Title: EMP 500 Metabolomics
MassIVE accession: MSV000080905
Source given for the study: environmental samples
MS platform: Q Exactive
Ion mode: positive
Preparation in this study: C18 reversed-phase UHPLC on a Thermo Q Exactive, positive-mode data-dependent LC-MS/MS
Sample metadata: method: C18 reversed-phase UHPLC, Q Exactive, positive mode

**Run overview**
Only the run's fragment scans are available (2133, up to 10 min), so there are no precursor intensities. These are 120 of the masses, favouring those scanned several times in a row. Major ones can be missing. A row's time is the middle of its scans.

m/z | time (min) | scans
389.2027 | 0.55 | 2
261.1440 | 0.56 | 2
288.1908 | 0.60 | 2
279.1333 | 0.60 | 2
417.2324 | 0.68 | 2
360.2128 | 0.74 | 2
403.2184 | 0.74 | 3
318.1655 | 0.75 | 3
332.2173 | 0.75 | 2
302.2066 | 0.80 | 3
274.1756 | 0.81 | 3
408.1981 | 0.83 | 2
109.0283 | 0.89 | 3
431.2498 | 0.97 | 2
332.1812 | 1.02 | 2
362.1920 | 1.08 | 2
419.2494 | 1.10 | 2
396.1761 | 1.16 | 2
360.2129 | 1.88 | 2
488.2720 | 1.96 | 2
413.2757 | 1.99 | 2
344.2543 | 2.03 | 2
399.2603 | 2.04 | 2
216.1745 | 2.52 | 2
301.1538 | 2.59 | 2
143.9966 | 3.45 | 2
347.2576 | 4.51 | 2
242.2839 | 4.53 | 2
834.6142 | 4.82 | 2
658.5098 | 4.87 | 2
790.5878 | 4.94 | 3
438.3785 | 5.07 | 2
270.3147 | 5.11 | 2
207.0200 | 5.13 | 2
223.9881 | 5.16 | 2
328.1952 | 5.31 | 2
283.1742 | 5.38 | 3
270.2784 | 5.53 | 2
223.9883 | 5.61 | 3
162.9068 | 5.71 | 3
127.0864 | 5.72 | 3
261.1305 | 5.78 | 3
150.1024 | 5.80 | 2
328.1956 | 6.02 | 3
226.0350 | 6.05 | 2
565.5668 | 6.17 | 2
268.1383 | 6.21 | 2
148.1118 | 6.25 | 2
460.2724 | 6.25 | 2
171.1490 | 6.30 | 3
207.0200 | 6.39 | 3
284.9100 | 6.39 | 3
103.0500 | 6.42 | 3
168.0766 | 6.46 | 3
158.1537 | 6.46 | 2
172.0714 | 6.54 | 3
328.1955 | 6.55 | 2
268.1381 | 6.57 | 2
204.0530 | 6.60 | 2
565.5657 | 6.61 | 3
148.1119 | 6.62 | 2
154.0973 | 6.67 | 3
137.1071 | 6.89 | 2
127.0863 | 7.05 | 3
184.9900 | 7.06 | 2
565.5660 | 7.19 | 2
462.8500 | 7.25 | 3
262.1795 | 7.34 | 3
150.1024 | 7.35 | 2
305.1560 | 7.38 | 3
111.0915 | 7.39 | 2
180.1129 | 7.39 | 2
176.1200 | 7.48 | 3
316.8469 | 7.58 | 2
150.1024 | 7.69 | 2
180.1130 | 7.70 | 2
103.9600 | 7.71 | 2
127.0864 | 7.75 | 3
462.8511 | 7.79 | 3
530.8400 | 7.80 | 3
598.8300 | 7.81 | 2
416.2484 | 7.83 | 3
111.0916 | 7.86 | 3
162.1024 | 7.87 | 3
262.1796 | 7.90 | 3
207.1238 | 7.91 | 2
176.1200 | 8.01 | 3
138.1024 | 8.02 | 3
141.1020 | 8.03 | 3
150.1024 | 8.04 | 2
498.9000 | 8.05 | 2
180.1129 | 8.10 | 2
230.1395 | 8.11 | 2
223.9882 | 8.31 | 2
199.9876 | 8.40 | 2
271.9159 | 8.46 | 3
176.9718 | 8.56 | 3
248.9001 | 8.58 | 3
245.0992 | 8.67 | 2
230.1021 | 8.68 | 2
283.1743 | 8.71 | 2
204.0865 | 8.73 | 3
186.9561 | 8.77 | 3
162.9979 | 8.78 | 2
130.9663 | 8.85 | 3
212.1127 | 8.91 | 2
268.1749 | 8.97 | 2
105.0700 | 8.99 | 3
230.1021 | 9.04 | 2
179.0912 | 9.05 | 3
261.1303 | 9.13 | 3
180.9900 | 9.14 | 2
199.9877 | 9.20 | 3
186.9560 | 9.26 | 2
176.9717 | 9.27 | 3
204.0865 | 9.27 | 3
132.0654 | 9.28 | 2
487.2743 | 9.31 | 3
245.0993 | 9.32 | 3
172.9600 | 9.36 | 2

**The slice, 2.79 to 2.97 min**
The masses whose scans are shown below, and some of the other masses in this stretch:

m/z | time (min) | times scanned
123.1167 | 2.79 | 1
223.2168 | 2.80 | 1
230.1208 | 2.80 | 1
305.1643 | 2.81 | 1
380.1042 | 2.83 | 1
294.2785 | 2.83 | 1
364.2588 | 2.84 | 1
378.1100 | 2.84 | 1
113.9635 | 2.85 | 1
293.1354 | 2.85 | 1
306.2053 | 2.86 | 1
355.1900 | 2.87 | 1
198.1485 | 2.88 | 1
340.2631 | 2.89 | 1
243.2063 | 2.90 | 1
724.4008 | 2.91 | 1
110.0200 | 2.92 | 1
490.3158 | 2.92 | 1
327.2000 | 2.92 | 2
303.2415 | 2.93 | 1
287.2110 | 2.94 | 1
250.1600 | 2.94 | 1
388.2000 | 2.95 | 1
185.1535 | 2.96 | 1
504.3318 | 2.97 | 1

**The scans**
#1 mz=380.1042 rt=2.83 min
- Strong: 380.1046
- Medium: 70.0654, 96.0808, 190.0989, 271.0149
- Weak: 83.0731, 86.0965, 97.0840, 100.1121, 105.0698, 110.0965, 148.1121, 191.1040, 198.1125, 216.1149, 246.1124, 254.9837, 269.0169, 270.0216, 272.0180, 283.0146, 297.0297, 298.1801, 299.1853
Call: By mass alone: 148.1121 C10H14N+, 110.0965 C7H12N+, 105.0698 C8H9+, 96.0808 C6H10N+, 70.0654 C4H8N+. Candidate ion formulas, none certain: C21H19NO4P+ 0.16. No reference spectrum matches.

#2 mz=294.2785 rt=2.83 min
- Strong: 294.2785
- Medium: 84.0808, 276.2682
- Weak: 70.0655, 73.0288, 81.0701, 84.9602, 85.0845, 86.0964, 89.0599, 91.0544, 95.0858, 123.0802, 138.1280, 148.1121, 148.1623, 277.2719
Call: Ion C19H36NO+, likely [M+H]+ of C19H35NO; structure open. Estimated probability 0.90.
Candidates for C19H35NO [M+H]+, with the chance of each: 13% 1,1-dicyclohexyl-3-pyrrolidin-1-ylpropan-1-ol, OC(CCN1CCCC1)(C1CCCCC1)C1CCCCC1; 5% CCC(O)C(C)CCC(C)C=C1CC(C)C2CCCN2C1; 5% CCCCC(C=C1CN2CCCC2C(C)(O)C1)CCCC; 3% CCCC(C)CCC(C)C=C1CN2CCCC2C(C)(O)C1 (in silico); 74% something else
Peaks: 294.2785 = precursor; 276.2682 = C19H34N+; 148.1121 = C10H14N+; 84.0808 = C5H10N+

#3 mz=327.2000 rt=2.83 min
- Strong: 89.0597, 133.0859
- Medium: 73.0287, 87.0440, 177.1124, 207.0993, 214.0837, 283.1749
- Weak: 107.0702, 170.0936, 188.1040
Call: [M+H]+ of C14H30O8, probably heptaethylene glycol, OCCOCCOCCOCCOCCOCCOCCO. Estimated probability 0.72. Likely class: Organooxygen compounds.
Candidates for C14H30O8 [M+H]+, with the chance of each: 72% heptaethylene glycol, OCCOCCOCCOCCOCCOCCOCCO; 28% something else
Peaks: 283.1749 = C12H27O7+; 177.1124 = C8H17O4+ (*CCOCCOCCOCCO); 133.0859 = C6H13O3+ (*CCOCCOCCO); 89.0597 = C4H9O2+ (*CCOCCO); 87.0440 = C4H7O2+; 73.0287 = C3H5O2+

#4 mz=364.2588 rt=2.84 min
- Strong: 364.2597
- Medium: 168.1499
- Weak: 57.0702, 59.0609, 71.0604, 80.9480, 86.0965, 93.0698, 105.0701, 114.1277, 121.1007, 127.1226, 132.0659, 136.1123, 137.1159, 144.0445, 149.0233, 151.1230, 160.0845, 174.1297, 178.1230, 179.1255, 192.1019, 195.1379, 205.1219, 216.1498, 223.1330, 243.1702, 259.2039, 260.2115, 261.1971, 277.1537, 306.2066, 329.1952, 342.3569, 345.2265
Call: Candidate ion formulas, none certain: C20H34N3O3+ 0.64. Top candidate: [M+H]+ of C20H33N3O3. Assuming C20H34N3O3+: peaks explained: 306.2066 C18H28NO3+, 277.1537 C15H21N2O3+, 261.1971 C16H25N2O+, 260.2115 C16H26N3+, 243.1702 C12H23N2O3+, 223.1330 C13H19O3+, 216.1498 C13H18N3+, 205.1219 C13H17O2+, 195.1379 C12H19O2+, 192.1019 C11H14NO2+, 178.1230 C11H16NO+, 168.1499 C9H18N3+, 151.1230 C9H15N2+, 149.0233 C8H5O3+, 144.0445 C9H6NO+, 136.1123 C9H14N+, 132.0659 C5H10NO3+, 127.1226 C7H15N2+, 121.1007 C9H13+, 114.1277 C7H16N+, 105.0701 C8H9+, 93.0698 C7H9+, 86.0965 C5H12N+, 71.0604 C3H7N2+, 59.0609 C2H7N2+, 57.0702 C4H9+. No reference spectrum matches.

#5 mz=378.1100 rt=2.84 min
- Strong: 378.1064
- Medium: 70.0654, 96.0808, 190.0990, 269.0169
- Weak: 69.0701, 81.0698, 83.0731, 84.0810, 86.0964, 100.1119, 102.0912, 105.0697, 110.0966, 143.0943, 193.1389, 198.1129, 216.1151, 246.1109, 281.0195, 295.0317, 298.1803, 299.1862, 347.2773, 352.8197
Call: By mass alone: 110.0966 C7H12N+, 96.0808 C6H10N+, 86.0964 C5H12N+, 84.0810 C5H10N+, 70.0654 C4H8N+, 69.0701 C5H9+. No formula scored well. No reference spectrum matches.

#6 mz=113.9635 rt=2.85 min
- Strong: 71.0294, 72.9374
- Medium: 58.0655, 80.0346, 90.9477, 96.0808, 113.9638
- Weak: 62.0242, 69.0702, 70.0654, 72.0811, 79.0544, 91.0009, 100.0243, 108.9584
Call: Likely iron adduct ion: FeC2H4NO+. This scan alone may not settle the call. Estimated probability 0.95.

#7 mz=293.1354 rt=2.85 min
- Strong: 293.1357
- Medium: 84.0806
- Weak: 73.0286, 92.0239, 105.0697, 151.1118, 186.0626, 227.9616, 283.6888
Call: By mass alone: 151.1118 C10H15O+, 105.0697 C8H9+, 92.0239 C4H2N3+, 84.0806 C5H10N+, 73.0286 C3H5O2+. Candidate ion formulas, none certain: C12H17N6O3+ 0.46. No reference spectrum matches.

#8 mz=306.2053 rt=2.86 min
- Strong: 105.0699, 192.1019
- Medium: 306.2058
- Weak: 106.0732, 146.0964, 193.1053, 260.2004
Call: Ion C18H28NO3+, likely [M+H]+ of C18H27NO3; structure open. Estimated probability 0.86. Likely class: Carboxylic acids and derivatives.
Peaks: 306.2058 = precursor; 192.1019 = C11H14NO2+; 146.0964 = C10H12N+; 105.0699 = C8H9+

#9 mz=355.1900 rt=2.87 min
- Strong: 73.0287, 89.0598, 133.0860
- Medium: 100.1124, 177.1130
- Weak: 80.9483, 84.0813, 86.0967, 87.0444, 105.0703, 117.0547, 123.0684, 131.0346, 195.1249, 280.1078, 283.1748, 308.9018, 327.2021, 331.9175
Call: The ion is C22H27O4+. Estimated probability 0.93.
Peaks: 73.0287 = C3H5O2+

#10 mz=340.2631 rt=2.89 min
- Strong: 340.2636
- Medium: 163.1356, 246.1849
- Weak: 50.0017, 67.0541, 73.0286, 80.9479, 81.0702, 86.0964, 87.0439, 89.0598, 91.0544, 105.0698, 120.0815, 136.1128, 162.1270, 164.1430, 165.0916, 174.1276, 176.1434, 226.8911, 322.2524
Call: Ion C23H34NO+, likely [M+H]+ of C23H33NO; structure open. Estimated probability 0.73.
Peaks: 340.2636 = precursor; 322.2524 = C23H32N+; 246.1849 = C16H24NO+; 176.1434 = C12H18N+; 174.1276 = C12H16N+; 164.1430 = C11H18N+; 163.1356 = C11H17N+•; 162.1270 = C11H16N+; 136.1128 = C9H14N+; 120.0815 = C8H10N+; 105.0698 = C8H9+; 91.0544 = C7H7+; 86.0964 = C5H12N+; 81.0702 = C6H9+; 67.0541 = C5H7+; 50.0017 = C3N+

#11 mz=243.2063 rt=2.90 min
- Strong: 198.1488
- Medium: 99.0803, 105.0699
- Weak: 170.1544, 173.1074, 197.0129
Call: Best ion formula, uncertain: C13H27N2O2+. This ion alone may not settle the call. Estimated probability 0.81.
Peaks: 198.1488 = C11H20NO2+; 105.0699 = C8H9+; 99.0803 = C6H11O+

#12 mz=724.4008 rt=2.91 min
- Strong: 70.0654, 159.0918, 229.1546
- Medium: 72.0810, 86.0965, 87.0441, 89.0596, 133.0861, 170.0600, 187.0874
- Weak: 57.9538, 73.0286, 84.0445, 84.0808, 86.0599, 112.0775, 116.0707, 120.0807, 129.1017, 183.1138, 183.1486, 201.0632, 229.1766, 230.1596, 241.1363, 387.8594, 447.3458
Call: By mass alone: 159.0918 C10H11N2+, 133.0861 C6H13O3+, 89.0596 C4H9O2+, 87.0441 C4H7O2+, 86.0965 C5H12N+, 72.0810 C4H10N+, 70.0654 C4H8N+. No formula scored well. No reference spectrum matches.

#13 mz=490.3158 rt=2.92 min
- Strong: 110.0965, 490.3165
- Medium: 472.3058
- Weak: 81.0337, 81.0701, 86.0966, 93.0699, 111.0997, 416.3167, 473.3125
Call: The ion is C28H44NO6+. Estimated probability 1.00.
Peaks: 490.3165 = precursor; 472.3058 = C28H42NO5+; 416.3167 = C26H42NO3+; 110.0965 = C7H12N+

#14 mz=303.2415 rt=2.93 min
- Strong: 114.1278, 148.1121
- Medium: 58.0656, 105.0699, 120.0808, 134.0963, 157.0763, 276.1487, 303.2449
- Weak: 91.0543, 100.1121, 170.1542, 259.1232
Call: Best ion formula, uncertain: C19H31N2O+. Estimated probability 0.61.
Peaks: 303.2449 = precursor; 170.1542 = C10H20NO+; 157.0763 = C10H9N2+; 148.1121 = C10H14N+; 134.0963 = C9H12N+; 120.0808 = C8H10N+; 114.1278 = C7H16N+; 105.0699 = C8H9+; 100.1121 = C6H14N+; 58.0656 = C3H8N+

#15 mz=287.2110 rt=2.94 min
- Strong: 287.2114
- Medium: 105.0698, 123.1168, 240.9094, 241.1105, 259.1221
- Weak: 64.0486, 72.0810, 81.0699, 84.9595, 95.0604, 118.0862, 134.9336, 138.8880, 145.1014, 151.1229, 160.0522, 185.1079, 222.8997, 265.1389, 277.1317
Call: Best ion formula, uncertain: C18H27N2O+.

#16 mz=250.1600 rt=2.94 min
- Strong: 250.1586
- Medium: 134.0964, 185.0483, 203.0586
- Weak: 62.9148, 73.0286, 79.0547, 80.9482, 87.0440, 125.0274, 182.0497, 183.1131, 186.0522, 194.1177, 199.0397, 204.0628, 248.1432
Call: By mass alone: 87.0440 C4H7O2+, 79.0547 C6H7+, 73.0286 C3H5O2+. No formula scored well. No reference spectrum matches.

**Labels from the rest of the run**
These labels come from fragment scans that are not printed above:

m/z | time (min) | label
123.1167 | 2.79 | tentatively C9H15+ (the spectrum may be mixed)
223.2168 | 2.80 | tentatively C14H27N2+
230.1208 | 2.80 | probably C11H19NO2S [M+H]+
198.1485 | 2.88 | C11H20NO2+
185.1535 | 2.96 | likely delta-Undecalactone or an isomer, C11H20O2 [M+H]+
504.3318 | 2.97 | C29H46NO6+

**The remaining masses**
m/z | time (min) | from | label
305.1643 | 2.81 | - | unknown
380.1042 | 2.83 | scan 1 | unknown
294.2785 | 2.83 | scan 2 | probably C19H35NO [M+H]+
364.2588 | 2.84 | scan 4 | unknown
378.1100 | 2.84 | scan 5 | unknown
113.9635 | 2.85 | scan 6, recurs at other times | probably an iron adduct ion (perhaps background, or a peak's tail)
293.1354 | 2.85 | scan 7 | unknown
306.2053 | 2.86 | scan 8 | probably C18H27NO3 [M+H]+
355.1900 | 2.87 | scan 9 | C22H27O4+
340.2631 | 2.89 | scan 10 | probably C23H33NO [M+H]+
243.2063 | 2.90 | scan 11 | tentatively C13H27N2O2+
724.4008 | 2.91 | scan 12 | unknown
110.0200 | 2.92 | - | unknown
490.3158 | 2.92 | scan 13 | C28H44NO6+
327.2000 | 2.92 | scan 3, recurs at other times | likely heptaethylene glycol, C14H30O8 [M+H]+, usually a lab contaminant (perhaps background, or a peak's tail)
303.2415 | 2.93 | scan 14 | tentatively C19H31N2O+
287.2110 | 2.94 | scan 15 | tentatively C18H27N2O+
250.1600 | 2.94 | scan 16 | unknown
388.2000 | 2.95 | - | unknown